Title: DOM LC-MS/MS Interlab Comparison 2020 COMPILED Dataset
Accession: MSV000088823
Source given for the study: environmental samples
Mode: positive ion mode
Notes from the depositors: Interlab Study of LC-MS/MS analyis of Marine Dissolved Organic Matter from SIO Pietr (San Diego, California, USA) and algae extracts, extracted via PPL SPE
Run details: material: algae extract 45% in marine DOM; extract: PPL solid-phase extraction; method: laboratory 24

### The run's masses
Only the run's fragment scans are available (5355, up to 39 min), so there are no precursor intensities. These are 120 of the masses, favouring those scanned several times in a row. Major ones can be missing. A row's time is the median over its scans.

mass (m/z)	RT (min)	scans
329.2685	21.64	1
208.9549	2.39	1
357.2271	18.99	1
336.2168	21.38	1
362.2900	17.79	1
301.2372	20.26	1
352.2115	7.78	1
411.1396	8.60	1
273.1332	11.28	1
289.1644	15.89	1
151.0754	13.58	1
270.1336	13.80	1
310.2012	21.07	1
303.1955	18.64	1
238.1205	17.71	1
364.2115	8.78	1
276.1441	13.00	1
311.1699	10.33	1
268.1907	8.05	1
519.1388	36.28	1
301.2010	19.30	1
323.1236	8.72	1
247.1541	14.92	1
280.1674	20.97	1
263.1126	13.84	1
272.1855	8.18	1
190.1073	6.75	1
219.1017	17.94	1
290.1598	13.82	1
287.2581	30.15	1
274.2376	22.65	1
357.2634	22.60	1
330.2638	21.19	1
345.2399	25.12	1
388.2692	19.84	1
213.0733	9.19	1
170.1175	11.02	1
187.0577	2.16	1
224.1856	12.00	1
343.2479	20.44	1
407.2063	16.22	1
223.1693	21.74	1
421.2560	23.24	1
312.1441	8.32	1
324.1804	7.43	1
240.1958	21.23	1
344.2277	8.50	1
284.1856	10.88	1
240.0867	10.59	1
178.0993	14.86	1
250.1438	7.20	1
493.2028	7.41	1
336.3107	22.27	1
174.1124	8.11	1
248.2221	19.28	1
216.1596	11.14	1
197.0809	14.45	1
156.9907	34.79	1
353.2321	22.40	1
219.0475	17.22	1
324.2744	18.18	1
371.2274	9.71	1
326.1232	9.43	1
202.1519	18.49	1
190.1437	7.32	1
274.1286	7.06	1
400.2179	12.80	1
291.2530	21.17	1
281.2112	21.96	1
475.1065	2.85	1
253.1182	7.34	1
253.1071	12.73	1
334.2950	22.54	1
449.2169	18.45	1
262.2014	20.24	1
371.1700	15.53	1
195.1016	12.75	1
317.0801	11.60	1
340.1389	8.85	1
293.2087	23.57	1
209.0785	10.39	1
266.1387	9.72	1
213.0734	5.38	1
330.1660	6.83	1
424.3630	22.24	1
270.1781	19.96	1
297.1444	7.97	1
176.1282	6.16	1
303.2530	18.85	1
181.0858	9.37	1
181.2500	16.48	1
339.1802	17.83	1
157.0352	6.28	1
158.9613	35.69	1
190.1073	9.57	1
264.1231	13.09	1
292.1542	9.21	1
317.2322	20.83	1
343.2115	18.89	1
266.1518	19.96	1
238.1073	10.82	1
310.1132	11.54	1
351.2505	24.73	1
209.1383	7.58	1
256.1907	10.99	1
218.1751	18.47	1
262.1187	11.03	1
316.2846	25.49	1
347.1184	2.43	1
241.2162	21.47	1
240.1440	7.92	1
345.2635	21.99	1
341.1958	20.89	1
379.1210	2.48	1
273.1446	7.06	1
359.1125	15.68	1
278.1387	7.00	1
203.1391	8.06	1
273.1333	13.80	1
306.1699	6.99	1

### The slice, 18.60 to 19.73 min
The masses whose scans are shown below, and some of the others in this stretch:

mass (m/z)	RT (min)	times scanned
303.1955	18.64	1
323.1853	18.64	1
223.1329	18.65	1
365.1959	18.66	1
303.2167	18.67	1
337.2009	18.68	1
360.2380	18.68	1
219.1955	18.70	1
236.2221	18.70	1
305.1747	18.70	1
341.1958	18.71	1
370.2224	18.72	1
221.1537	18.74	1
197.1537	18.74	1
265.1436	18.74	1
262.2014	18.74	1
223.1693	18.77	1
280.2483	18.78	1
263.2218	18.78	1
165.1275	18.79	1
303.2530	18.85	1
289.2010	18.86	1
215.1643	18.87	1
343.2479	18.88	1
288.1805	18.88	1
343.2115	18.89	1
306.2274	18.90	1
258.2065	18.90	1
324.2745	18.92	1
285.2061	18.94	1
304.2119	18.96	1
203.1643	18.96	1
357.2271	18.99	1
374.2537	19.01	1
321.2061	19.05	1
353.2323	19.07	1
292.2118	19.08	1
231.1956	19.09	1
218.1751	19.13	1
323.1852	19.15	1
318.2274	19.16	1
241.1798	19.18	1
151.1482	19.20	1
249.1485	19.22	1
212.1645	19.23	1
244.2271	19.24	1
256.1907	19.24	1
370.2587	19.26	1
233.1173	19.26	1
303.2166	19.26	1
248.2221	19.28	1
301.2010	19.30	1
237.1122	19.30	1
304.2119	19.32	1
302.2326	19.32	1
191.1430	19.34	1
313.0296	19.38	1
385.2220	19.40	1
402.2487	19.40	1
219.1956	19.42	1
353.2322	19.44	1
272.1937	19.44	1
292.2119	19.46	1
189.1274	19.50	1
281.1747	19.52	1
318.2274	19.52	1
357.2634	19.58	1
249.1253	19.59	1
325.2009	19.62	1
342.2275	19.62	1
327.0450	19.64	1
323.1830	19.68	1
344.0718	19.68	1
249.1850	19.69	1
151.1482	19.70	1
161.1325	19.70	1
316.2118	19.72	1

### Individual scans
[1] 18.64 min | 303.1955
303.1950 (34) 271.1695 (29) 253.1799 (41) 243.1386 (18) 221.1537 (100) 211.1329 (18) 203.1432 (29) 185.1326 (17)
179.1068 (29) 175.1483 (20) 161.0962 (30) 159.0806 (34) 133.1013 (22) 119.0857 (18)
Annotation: The ion is C19H27O3+.
Peak formulas, by exact mass: m/z 119.0857 C9H11+; m/z 133.1013 C10H13+; m/z 159.0806 C11H11O+; m/z 161.0962 C11H13O+; m/z 175.1483 C13H19+; m/z 179.1068 C11H15O2+; m/z 185.1326 C14H17+; m/z 203.1432 C14H19O+; m/z 211.1329 C12H19O3+; m/z 221.1537 C14H21O2+; m/z 243.1386 C16H19O2+; m/z 253.1799 C15H25O3+; m/z 271.1695 C18H23O2+; m/z 303.1950 C19H27O3+ (precursor)

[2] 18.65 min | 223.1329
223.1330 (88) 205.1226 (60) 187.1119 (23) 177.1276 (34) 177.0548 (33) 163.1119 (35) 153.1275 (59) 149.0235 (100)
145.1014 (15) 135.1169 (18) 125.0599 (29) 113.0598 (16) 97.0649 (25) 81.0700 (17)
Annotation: The ion is C13H19O3+.
Peak formulas, by exact mass: m/z 81.0700 C6H9+; m/z 97.0649 C6H9O+; m/z 113.0598 C6H9O2+; m/z 125.0599 C7H9O2+; m/z 135.1169 C10H15+; m/z 145.1014 C11H13+; m/z 153.1275 C10H17O+; m/z 163.1119 C11H15O+; m/z 177.1276 C12H17O+; m/z 187.1119 C13H15O+; m/z 205.1226 C13H17O2+; m/z 223.1330 C13H19O3+ (precursor)

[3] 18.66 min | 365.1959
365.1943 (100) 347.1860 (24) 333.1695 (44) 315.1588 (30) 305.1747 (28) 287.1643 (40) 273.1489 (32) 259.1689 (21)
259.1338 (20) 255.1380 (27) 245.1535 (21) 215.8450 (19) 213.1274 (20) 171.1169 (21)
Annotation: Likely formula C20H28O6 ([M+H]+, ion C20H29O6+).
Peak formulas, by exact mass: m/z 171.1169 C13H15+; m/z 213.1274 C15H17O+; m/z 245.1535 C16H21O2+; m/z 255.1380 C17H19O2+; m/z 259.1338 C16H19O3+; m/z 259.1689 C17H23O2+; m/z 273.1489 C17H21O3+; m/z 287.1643 C18H23O3+; m/z 305.1747 C18H25O4+; m/z 315.1588 C19H23O4+; m/z 333.1695 C19H25O5+; m/z 347.1860 C20H27O5+; m/z 365.1943 C20H29O6+ (precursor)
Candidates for C20H28O6 [M+H]+, with the chance of each: COC(=O)CC1(CC=C(C)CCC=C(C)C(=O)OC)CC(=O)CCC1=O (0.08); Penioxalicin, C=C1CC2OC(=O)C(C)C2C(C)(CC(=O)O)C1CCC(C)=C(C)C(=O)O (0.04); something else (0.88)

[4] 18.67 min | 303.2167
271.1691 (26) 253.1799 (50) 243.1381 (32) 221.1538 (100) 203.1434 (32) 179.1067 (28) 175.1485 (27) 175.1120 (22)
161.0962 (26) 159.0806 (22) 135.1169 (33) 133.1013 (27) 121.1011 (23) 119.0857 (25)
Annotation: Likely formula C16H30O5 ([M+H]+, ion C16H31O5+).
Peak formulas, by exact mass: m/z 119.0857 C9H11+; m/z 121.1011 C9H13+; m/z 133.1013 C10H13+; m/z 135.1169 C10H15+; m/z 159.0806 C11H11O+; m/z 161.0962 C11H13O+; m/z 175.1485 C13H19+; m/z 203.1434 C14H19O+; m/z 221.1538 C14H21O2+; m/z 253.1799 C15H25O3+
Candidates for C16H30O5 [M+H]+, with the chance of each: Plakortether F, CCC(CC1(C)CC(CC)C(OC)O1)C(O)CC(=O)OC (0.14); dimethyl 3-hydroxytetradecanedioate, COC(=O)CCCCCCCCCCC(O)CC(=O)OC (0.04); something else (0.82)

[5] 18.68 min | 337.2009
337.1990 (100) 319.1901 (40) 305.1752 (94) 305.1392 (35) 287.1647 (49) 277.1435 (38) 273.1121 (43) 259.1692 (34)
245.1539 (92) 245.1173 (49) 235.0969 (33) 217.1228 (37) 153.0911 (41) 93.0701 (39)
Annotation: Probably not a sample metabolite as such: calcium adduct ion, CaC13H33N2O5+.

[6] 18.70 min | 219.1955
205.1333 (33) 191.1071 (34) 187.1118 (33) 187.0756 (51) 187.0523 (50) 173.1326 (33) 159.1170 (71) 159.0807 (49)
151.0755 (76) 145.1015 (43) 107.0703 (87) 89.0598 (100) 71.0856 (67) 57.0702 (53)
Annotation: Likely formula C12H26O3 ([M+H]+, ion C12H27O3+). Much of the strong signal is not assigned to this ion.

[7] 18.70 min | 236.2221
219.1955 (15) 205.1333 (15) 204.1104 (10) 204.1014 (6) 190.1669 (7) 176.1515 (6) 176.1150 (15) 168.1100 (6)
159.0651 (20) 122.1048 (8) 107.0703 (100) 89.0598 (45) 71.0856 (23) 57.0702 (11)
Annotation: Elutes with scan 6, and the two masses fit one molecule, C12H26O3, as [M+H]+ there and [M+NH4]+ here. The ion is then C12H30NO3+.
Peak formulas, by exact mass: m/z 57.0702 C4H9+; m/z 71.0856 C5H11+; m/z 107.0703 C4H11O3+; m/z 219.1955 C12H27O3+
Candidates for C12H26O3 [M+NH4]+, with the chance of each: 2-(2-octoxyethoxy)ethanol, CCCCCCCCOCCOCCO (0.18); something else (0.82)

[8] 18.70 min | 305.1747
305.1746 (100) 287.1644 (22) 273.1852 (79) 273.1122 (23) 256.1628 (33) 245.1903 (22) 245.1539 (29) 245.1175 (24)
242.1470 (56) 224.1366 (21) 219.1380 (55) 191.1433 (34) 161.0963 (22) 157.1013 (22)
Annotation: The ion is C18H25O4+.
Peak formulas, by exact mass: m/z 157.1013 C12H13+; m/z 161.0963 C11H13O+; m/z 191.1433 C13H19O+; m/z 219.1380 C14H19O2+; m/z 245.1175 C15H17O3+; m/z 245.1539 C16H21O2+; m/z 287.1644 C18H23O3+; m/z 305.1746 C18H25O4+ (precursor)

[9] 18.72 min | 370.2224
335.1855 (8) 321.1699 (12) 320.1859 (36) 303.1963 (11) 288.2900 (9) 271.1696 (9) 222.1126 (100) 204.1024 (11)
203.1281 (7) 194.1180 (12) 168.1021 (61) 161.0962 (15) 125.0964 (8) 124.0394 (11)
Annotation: Tentative composition C19H32NO6+.
Peak formulas, by exact mass: m/z 124.0394 C6H6NO2+; m/z 125.0964 C8H13O+; m/z 161.0962 C11H13O+; m/z 168.1021 C9H14NO2+; m/z 194.1180 C11H16NO2+; m/z 203.1281 C10H19O4+; m/z 222.1126 C12H16NO3+; m/z 271.1696 C18H23O2+; m/z 320.1859 C18H26NO4+; m/z 321.1699 C18H25O5+; m/z 335.1855 C19H27O5+

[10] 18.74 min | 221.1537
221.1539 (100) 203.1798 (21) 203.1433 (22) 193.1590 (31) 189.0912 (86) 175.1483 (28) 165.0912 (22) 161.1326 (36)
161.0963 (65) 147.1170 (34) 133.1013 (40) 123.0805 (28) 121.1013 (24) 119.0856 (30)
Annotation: The ion is C14H21O2+. Possibly formed in the source.
Peak formulas, by exact mass: m/z 119.0856 C9H11+; m/z 121.1013 C9H13+; m/z 123.0805 C8H11O+; m/z 133.1013 C10H13+; m/z 147.1170 C11H15+; m/z 161.0963 C11H13O+; m/z 161.1326 C12H17+; m/z 165.0912 C10H13O2+; m/z 175.1483 C13H19+; m/z 193.1590 C13H21O+; m/z 203.1433 C14H19O+; m/z 221.1539 C14H21O2+ (precursor)

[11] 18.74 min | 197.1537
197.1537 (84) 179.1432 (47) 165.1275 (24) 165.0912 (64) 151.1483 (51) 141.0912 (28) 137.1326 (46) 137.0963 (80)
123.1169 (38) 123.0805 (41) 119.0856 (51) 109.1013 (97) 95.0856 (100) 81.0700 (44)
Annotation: The ion is C12H21O2+.
Peak formulas, by exact mass: m/z 81.0700 C6H9+; m/z 95.0856 C7H11+; m/z 109.1013 C8H13+; m/z 119.0856 C9H11+; m/z 123.0805 C8H11O+; m/z 123.1169 C9H15+; m/z 137.0963 C9H13O+; m/z 137.1326 C10H17+; m/z 141.0912 C8H13O2+; m/z 151.1483 C11H19+; m/z 165.1275 C11H17O+; m/z 179.1432 C12H19O+; m/z 197.1537 C12H21O2+ (precursor)

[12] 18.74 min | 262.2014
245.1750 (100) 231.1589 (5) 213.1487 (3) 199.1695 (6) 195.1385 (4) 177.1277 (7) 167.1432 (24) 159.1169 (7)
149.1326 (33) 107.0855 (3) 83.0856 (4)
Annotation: Likely formula C13H24O4 ([M+NH4]+, ion C13H28NO4+).
Peak formulas, by exact mass: m/z 83.0856 C6H11+; m/z 149.1326 C11H17+; m/z 159.1169 C12H15+; m/z 167.1432 C11H19O+; m/z 177.1277 C12H17O+; m/z 195.1385 C12H19O2+; m/z 199.1695 C12H23O2+; m/z 231.1589 C12H23O4+; m/z 245.1750 C13H25O4+
Candidates for C13H24O4 [M+NH4]+, with the chance of each: 12-methoxy-12-oxododecanoic acid, COC(=O)CCCCCCCCCCC(=O)O (0.27); Brassylic acid, O=C(O)CCCCCCCCCCCC(=O)O (0.11); something else (0.62)

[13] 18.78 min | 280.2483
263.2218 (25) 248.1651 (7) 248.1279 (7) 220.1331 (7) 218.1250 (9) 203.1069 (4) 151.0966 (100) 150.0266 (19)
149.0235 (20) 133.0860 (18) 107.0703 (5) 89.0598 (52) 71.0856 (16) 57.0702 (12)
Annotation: [M+NH4]+ of C14H30O4; best candidate, uncertain: 2-[2-(2-octoxyethoxy)ethoxy]ethanol, CCCCCCCCOCCOCCOCCO. Likely class: Organooxygen compounds.
Peak formulas, by exact mass: m/z 57.0702 C4H9+; m/z 71.0856 C5H11+; m/z 107.0703 C4H11O3+; m/z 151.0966 C6H15O4+; m/z 263.2218 C14H31O4+
Candidates for C14H30O4 [M+NH4]+, with the chance of each: 2-[2-(2-octoxyethoxy)ethoxy]ethanol, CCCCCCCCOCCOCCOCCO (0.56); 2-[2-[2-(2-ethylhexoxy)ethoxy]ethoxy]ethanol, CCCCC(CC)COCCOCCOCCO (0.03); something else (0.41)

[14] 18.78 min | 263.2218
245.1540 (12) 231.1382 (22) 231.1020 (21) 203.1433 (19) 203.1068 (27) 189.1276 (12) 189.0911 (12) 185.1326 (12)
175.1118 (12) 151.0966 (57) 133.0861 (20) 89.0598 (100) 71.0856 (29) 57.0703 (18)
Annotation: Comes out with scan 13, and together they fit one molecule, C14H30O4, as [M+NH4]+ there and [M+H]+ here. Tentatively 2-[2-(2-octoxyethoxy)ethoxy]ethanol, CCCCCCCCOCCOCCOCCO or a related isomer (C14H30O4, [M+H]+). Likely class: Organooxygen compounds.
Peak formulas, by exact mass: m/z 57.0703 C4H9+; m/z 71.0856 C5H11+; m/z 151.0966 C6H15O4+
Candidates for C14H30O4 [M+H]+, with the chance of each: 2-[2-(2-octoxyethoxy)ethoxy]ethanol, CCCCCCCCOCCOCCOCCO (0.37); something else (0.63)

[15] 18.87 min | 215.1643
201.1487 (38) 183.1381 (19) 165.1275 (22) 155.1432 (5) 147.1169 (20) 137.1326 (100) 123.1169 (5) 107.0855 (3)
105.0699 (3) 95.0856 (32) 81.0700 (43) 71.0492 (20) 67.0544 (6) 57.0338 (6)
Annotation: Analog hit: 3-hydroxy-8-undecenoic acid | CCC=CCCCCC(O)CC(=O)O | [M+H]+ | delta +14.0157 | +CH2. Likely C12H22O3, observed as [M+H]+. Treat the relationship as a lead only.
Peak formulas, by exact mass: m/z 67.0544 C5H7+; m/z 71.0492 C4H7O+; m/z 81.0700 C6H9+; m/z 95.0856 C7H11+; m/z 105.0699 C8H9+; m/z 107.0855 C8H11+; m/z 123.1169 C9H15+; m/z 137.1326 C10H17+; m/z 147.1169 C11H15+; m/z 155.1432 C10H19O+; m/z 165.1275 C11H17O+; m/z 183.1381 C11H19O2+; m/z 201.1487 C11H21O3+

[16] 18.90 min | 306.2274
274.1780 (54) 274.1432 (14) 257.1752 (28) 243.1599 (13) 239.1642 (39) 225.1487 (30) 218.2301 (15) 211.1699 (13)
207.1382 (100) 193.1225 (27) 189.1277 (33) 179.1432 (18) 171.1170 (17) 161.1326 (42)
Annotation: Likely formula C15H28O5 ([M+NH4]+, ion C15H32NO5+).
Peak formulas, by exact mass: m/z 161.1326 C12H17+; m/z 179.1432 C12H19O+; m/z 189.1277 C13H17O+; m/z 193.1225 C12H17O2+; m/z 207.1382 C13H19O2+; m/z 211.1699 C13H23O2+; m/z 225.1487 C13H21O3+; m/z 239.1642 C14H23O3+; m/z 243.1599 C13H23O4+; m/z 257.1752 C14H25O4+

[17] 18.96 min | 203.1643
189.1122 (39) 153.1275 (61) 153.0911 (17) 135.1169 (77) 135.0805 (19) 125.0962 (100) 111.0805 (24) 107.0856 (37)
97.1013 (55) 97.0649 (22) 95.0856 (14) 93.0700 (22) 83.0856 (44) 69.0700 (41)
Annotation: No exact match. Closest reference: 10-Hydroxydecanoic acid, O=C(O)CCCCCCCCCO ([M+H]+ 189.1485), shifted by +14.0157 (+CH2). Likely C11H22O3, observed as [M+H]+. The formula is firmer than the structure.
Peak formulas, by exact mass: m/z 69.0700 C5H9+; m/z 83.0856 C6H11+; m/z 93.0700 C7H9+; m/z 95.0856 C7H11+; m/z 97.0649 C6H9O+; m/z 97.1013 C7H13+; m/z 107.0856 C8H11+; m/z 111.0805 C7H11O+; m/z 125.0962 C8H13O+; m/z 135.1169 C10H15+; m/z 153.1275 C10H17O+

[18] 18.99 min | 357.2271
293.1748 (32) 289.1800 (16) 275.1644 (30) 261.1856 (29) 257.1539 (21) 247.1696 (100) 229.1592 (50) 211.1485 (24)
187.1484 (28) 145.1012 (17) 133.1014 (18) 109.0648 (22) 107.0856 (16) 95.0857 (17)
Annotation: Likely formula C19H32O6 ([M+H]+, ion C19H33O6+).
Peak formulas, by exact mass: m/z 95.0857 C7H11+; m/z 107.0856 C8H11+; m/z 109.0648 C7H9O+; m/z 133.1014 C10H13+; m/z 145.1012 C11H13+; m/z 187.1484 C14H19+; m/z 211.1485 C16H19+; m/z 229.1592 C16H21O+; m/z 247.1696 C16H23O2+; m/z 257.1539 C17H21O2+; m/z 261.1856 C17H25O2+; m/z 275.1644 C17H23O3+; m/z 289.1800 C18H25O3+; m/z 293.1748 C17H25O4+

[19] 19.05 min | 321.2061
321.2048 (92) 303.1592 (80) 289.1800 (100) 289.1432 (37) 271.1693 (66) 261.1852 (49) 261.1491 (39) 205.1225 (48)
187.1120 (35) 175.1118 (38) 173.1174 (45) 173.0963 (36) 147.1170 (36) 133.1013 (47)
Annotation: The ion is C19H29O4+.
Peak formulas, by exact mass: m/z 133.1013 C10H13+; m/z 147.1170 C11H15+; m/z 173.0963 C12H13O+; m/z 173.1174 C9H17O3+; m/z 175.1118 C12H15O+; m/z 187.1120 C13H15O+; m/z 205.1225 C13H17O2+; m/z 261.1491 C16H21O3+; m/z 261.1852 C17H25O2+; m/z 271.1693 C18H23O2+; m/z 289.1800 C18H25O3+; m/z 321.2048 C19H29O4+ (precursor)

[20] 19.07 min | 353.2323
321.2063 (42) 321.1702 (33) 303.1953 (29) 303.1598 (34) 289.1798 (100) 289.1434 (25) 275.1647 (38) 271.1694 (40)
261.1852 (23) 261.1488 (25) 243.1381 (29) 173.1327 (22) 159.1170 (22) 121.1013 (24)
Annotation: Likely formula C20H32O5 ([M+H]+, ion C20H33O5+).
Peak formulas, by exact mass: m/z 121.1013 C9H13+; m/z 159.1170 C12H15+; m/z 173.1327 C13H17+; m/z 261.1852 C17H25O2+; m/z 271.1694 C18H23O2+; m/z 275.1647 C17H23O3+; m/z 289.1798 C18H25O3+; m/z 303.1953 C19H27O3+; m/z 321.2063 C19H29O4+

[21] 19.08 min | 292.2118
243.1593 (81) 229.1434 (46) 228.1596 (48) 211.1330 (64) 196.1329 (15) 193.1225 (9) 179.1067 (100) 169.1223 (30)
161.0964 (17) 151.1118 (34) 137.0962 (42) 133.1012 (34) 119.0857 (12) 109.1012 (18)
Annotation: The ion is C14H30NO5+.
Peak formulas, by exact mass: m/z 109.1012 C8H13+; m/z 119.0857 C9H11+; m/z 133.1012 C10H13+; m/z 137.0962 C9H13O+; m/z 151.1118 C10H15O+; m/z 161.0964 C11H13O+; m/z 179.1067 C11H15O2+; m/z 193.1225 C12H17O2+; m/z 196.1329 C11H18NO2+; m/z 211.1330 C12H19O3+; m/z 228.1596 C12H22NO3+; m/z 229.1434 C12H21O4+; m/z 243.1593 C13H23O4+

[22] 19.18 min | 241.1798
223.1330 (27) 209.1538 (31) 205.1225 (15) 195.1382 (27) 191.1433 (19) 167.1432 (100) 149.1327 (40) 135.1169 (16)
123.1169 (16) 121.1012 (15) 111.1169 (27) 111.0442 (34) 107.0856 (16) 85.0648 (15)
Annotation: The ion is C14H25O3+.
Peak formulas, by exact mass: m/z 85.0648 C5H9O+; m/z 107.0856 C8H11+; m/z 111.0442 C6H7O2+; m/z 111.1169 C8H15+; m/z 121.1012 C9H13+; m/z 123.1169 C9H15+; m/z 135.1169 C10H15+; m/z 149.1327 C11H17+; m/z 167.1432 C11H19O+; m/z 191.1433 C13H19O+; m/z 195.1382 C12H19O2+; m/z 209.1538 C13H21O2+

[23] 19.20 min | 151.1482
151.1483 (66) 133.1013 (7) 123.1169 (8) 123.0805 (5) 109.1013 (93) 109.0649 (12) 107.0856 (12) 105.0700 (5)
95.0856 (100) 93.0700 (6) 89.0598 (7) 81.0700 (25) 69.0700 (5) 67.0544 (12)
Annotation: The ion is C11H19+.
Peak formulas, by exact mass: m/z 67.0544 C5H7+; m/z 69.0700 C5H9+; m/z 81.0700 C6H9+; m/z 93.0700 C7H9+; m/z 95.0856 C7H11+; m/z 107.0856 C8H11+; m/z 109.1013 C8H13+; m/z 123.1169 C9H15+; m/z 151.1483 C11H19+ (precursor)

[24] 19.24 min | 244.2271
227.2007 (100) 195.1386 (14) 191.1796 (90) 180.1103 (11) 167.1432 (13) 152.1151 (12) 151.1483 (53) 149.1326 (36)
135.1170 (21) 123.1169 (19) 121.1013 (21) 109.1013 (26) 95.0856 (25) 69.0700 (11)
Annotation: The ion is C14H30NO2+.
Peak formulas, by exact mass: m/z 69.0700 C5H9+; m/z 95.0856 C7H11+; m/z 109.1013 C8H13+; m/z 121.1013 C9H13+; m/z 123.1169 C9H15+; m/z 149.1326 C11H17+; m/z 151.1483 C11H19+; m/z 167.1432 C11H19O+; m/z 191.1796 C14H23+; m/z 227.2007 C14H27O2+

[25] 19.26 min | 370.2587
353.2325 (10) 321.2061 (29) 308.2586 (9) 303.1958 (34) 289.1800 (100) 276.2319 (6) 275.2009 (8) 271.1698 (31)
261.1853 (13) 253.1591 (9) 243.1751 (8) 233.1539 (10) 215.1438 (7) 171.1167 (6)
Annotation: The ion is C20H36NO5+.
Peak formulas, by exact mass: m/z 171.1167 C13H15+; m/z 243.1751 C17H23O+; m/z 253.1591 C18H21O+; m/z 261.1853 C17H25O2+; m/z 271.1698 C18H23O2+; m/z 275.2009 C18H27O2+; m/z 276.2319 C18H30NO+; m/z 289.1800 C18H25O3+; m/z 303.1958 C19H27O3+; m/z 308.2586 C19H34NO2+; m/z 321.2061 C19H29O4+; m/z 353.2325 C20H33O5+

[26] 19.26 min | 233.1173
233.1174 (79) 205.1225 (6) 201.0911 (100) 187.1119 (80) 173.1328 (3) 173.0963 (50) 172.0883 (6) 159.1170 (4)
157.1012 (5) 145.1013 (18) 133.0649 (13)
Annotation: The ion is C14H17O3+.
Peak formulas, by exact mass: m/z 133.0649 C9H9O+; m/z 145.1013 C11H13+; m/z 157.1012 C12H13+; m/z 173.0963 C12H13O+; m/z 187.1119 C13H15O+; m/z 201.0911 C13H13O2+; m/z 205.1225 C13H17O2+; m/z 233.1174 C14H17O3+ (precursor)

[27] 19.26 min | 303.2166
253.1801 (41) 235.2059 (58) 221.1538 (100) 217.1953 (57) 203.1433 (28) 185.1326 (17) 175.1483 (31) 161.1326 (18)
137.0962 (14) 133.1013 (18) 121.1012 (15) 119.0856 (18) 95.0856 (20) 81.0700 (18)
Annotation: Likely formula C16H30O5 ([M+H]+, ion C16H31O5+).
Peak formulas, by exact mass: m/z 81.0700 C6H9+; m/z 95.0856 C7H11+; m/z 119.0856 C9H11+; m/z 121.1012 C9H13+; m/z 133.1013 C10H13+; m/z 137.0962 C9H13O+; m/z 161.1326 C12H17+; m/z 175.1483 C13H19+; m/z 185.1326 C14H17+; m/z 203.1433 C14H19O+; m/z 221.1538 C14H21O2+; m/z 253.1801 C15H25O3+

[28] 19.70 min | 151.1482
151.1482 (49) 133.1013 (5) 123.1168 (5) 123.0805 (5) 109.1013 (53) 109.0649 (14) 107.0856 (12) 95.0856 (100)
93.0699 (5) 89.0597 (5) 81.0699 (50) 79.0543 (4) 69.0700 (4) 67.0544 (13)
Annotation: The ion is C11H19+.
Peak formulas, by exact mass: m/z 67.0544 C5H7+; m/z 79.0543 C6H7+; m/z 81.0699 C6H9+; m/z 93.0699 C7H9+; m/z 95.0856 C7H11+; m/z 107.0856 C8H11+; m/z 109.1013 C8H13+; m/z 123.1168 C9H15+; m/z 151.1482 C11H19+ (precursor)

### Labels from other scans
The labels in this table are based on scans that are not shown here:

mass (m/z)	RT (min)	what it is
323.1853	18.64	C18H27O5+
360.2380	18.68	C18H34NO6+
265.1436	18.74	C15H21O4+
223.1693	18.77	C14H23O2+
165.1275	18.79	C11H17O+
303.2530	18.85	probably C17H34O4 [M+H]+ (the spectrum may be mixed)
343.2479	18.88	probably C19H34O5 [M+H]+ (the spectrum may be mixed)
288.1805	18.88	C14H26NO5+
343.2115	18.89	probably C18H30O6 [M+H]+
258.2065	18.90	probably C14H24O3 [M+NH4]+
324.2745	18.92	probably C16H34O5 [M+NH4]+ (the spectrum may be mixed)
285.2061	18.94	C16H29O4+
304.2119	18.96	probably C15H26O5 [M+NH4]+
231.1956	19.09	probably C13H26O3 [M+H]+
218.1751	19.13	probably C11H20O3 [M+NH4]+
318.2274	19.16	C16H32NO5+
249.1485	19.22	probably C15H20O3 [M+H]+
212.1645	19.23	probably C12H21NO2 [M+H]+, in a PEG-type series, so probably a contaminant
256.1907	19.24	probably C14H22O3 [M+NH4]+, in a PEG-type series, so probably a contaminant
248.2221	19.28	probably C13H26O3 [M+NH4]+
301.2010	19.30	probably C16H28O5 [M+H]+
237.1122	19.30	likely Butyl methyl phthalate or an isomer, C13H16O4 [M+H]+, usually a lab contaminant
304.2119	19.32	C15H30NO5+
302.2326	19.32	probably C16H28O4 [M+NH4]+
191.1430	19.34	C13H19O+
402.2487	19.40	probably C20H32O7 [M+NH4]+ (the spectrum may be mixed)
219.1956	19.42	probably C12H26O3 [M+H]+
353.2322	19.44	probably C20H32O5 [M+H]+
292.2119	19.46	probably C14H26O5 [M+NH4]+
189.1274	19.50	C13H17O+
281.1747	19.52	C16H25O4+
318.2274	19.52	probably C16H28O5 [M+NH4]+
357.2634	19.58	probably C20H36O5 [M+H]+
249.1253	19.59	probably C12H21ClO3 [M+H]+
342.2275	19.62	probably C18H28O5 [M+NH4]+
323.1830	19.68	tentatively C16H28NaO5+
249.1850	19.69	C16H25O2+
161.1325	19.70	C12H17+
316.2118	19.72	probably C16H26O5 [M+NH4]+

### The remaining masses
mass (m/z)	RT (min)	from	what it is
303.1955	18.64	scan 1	C19H27O3+
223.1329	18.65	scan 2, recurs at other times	C13H19O3+ (perhaps background, or a peak's tail)
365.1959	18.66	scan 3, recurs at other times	probably C20H28O6 [M+H]+ (perhaps background, or a peak's tail)
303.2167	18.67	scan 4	probably C16H30O5 [M+H]+
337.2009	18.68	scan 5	probably a calcium adduct ion
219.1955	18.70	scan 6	probably C12H26O3 [M+H]+ (the spectrum may be mixed)
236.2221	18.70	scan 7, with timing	probably [M+NH4]+ of the molecule that gives 219.1955 (C12H26O3)
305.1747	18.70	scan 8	C18H25O4+
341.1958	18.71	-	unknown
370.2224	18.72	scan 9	tentatively C19H32NO6+
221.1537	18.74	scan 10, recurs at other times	C14H21O2+ (perhaps background, or a peak's tail)
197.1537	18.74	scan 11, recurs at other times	C12H21O2+ (perhaps background, or a peak's tail)
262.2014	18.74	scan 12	probably C13H24O4 [M+NH4]+
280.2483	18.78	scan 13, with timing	probably [M+NH4]+ of the molecule that gives 263.2218 (tentatively 2-[2-(2-octoxyethoxy)ethoxy]ethanol or an isomer), usually a lab contaminant
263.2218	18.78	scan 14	tentatively 2-[2-(2-octoxyethoxy)ethoxy]ethanol or an isomer, C14H30O4 [M+H]+, usually a lab contaminant
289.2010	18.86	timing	probably [M+H]+ of the molecule that gives 306.2274 (C15H28O5)
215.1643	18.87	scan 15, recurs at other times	probably C12H22O3 [M+H]+ (perhaps background, or a peak's tail)
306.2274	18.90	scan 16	probably C15H28O5 [M+NH4]+
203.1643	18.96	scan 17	probably C11H22O3 [M+H]+
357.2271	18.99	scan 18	probably C19H32O6 [M+H]+
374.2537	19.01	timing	probably [M+NH4]+ of the molecule that gives 357.2271 (C19H32O6)
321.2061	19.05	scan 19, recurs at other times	C19H29O4+ (perhaps background, or a peak's tail)
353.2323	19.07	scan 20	probably C20H32O5 [M+H]+
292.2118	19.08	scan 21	C14H30NO5+
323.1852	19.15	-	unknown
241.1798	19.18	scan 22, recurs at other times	C14H25O3+ (perhaps background, or a peak's tail)
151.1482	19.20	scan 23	C11H19+
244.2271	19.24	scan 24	C14H30NO2+
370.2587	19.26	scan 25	C20H36NO5+
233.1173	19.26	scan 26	C14H17O3+
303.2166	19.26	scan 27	probably C16H30O5 [M+H]+
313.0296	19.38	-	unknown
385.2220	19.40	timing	probably [M+H]+ of the molecule that gives 402.2487 (C20H32O7)
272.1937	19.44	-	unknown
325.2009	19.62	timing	probably [M+H]+ of the molecule that gives 342.2275 (C18H28O5)
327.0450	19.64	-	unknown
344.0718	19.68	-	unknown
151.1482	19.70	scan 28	C11H19+

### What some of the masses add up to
- At 18.70 min, 2 masses probably come from one molecule, C12H26O3: 219.1955 [M+H]+ and 236.2221 [M+NH4]+.
- At 18.78 min, 2 masses probably come from one molecule, tentatively 2-[2-(2-octoxyethoxy)ethoxy]ethanol or an isomer (C14H30O4), usually a lab contaminant: 263.2218 [M+H]+ and 280.2483 [M+NH4]+.
- At 18.90 min, 2 masses probably come from one molecule, C15H28O5: 306.2274 [M+NH4]+ and 289.2010 [M+H]+.
- At 18.99 min, 2 masses probably come from one molecule, C19H32O6: 357.2271 [M+H]+ and 374.2537 [M+NH4]+.
- At 19.40 min, 2 masses probably come from one molecule, C20H32O7: 402.2487 [M+NH4]+ and 385.2220 [M+H]+.
- At 19.62 min, 2 masses probably come from one molecule, C18H28O5: 342.2275 [M+NH4]+ and 325.2009 [M+H]+.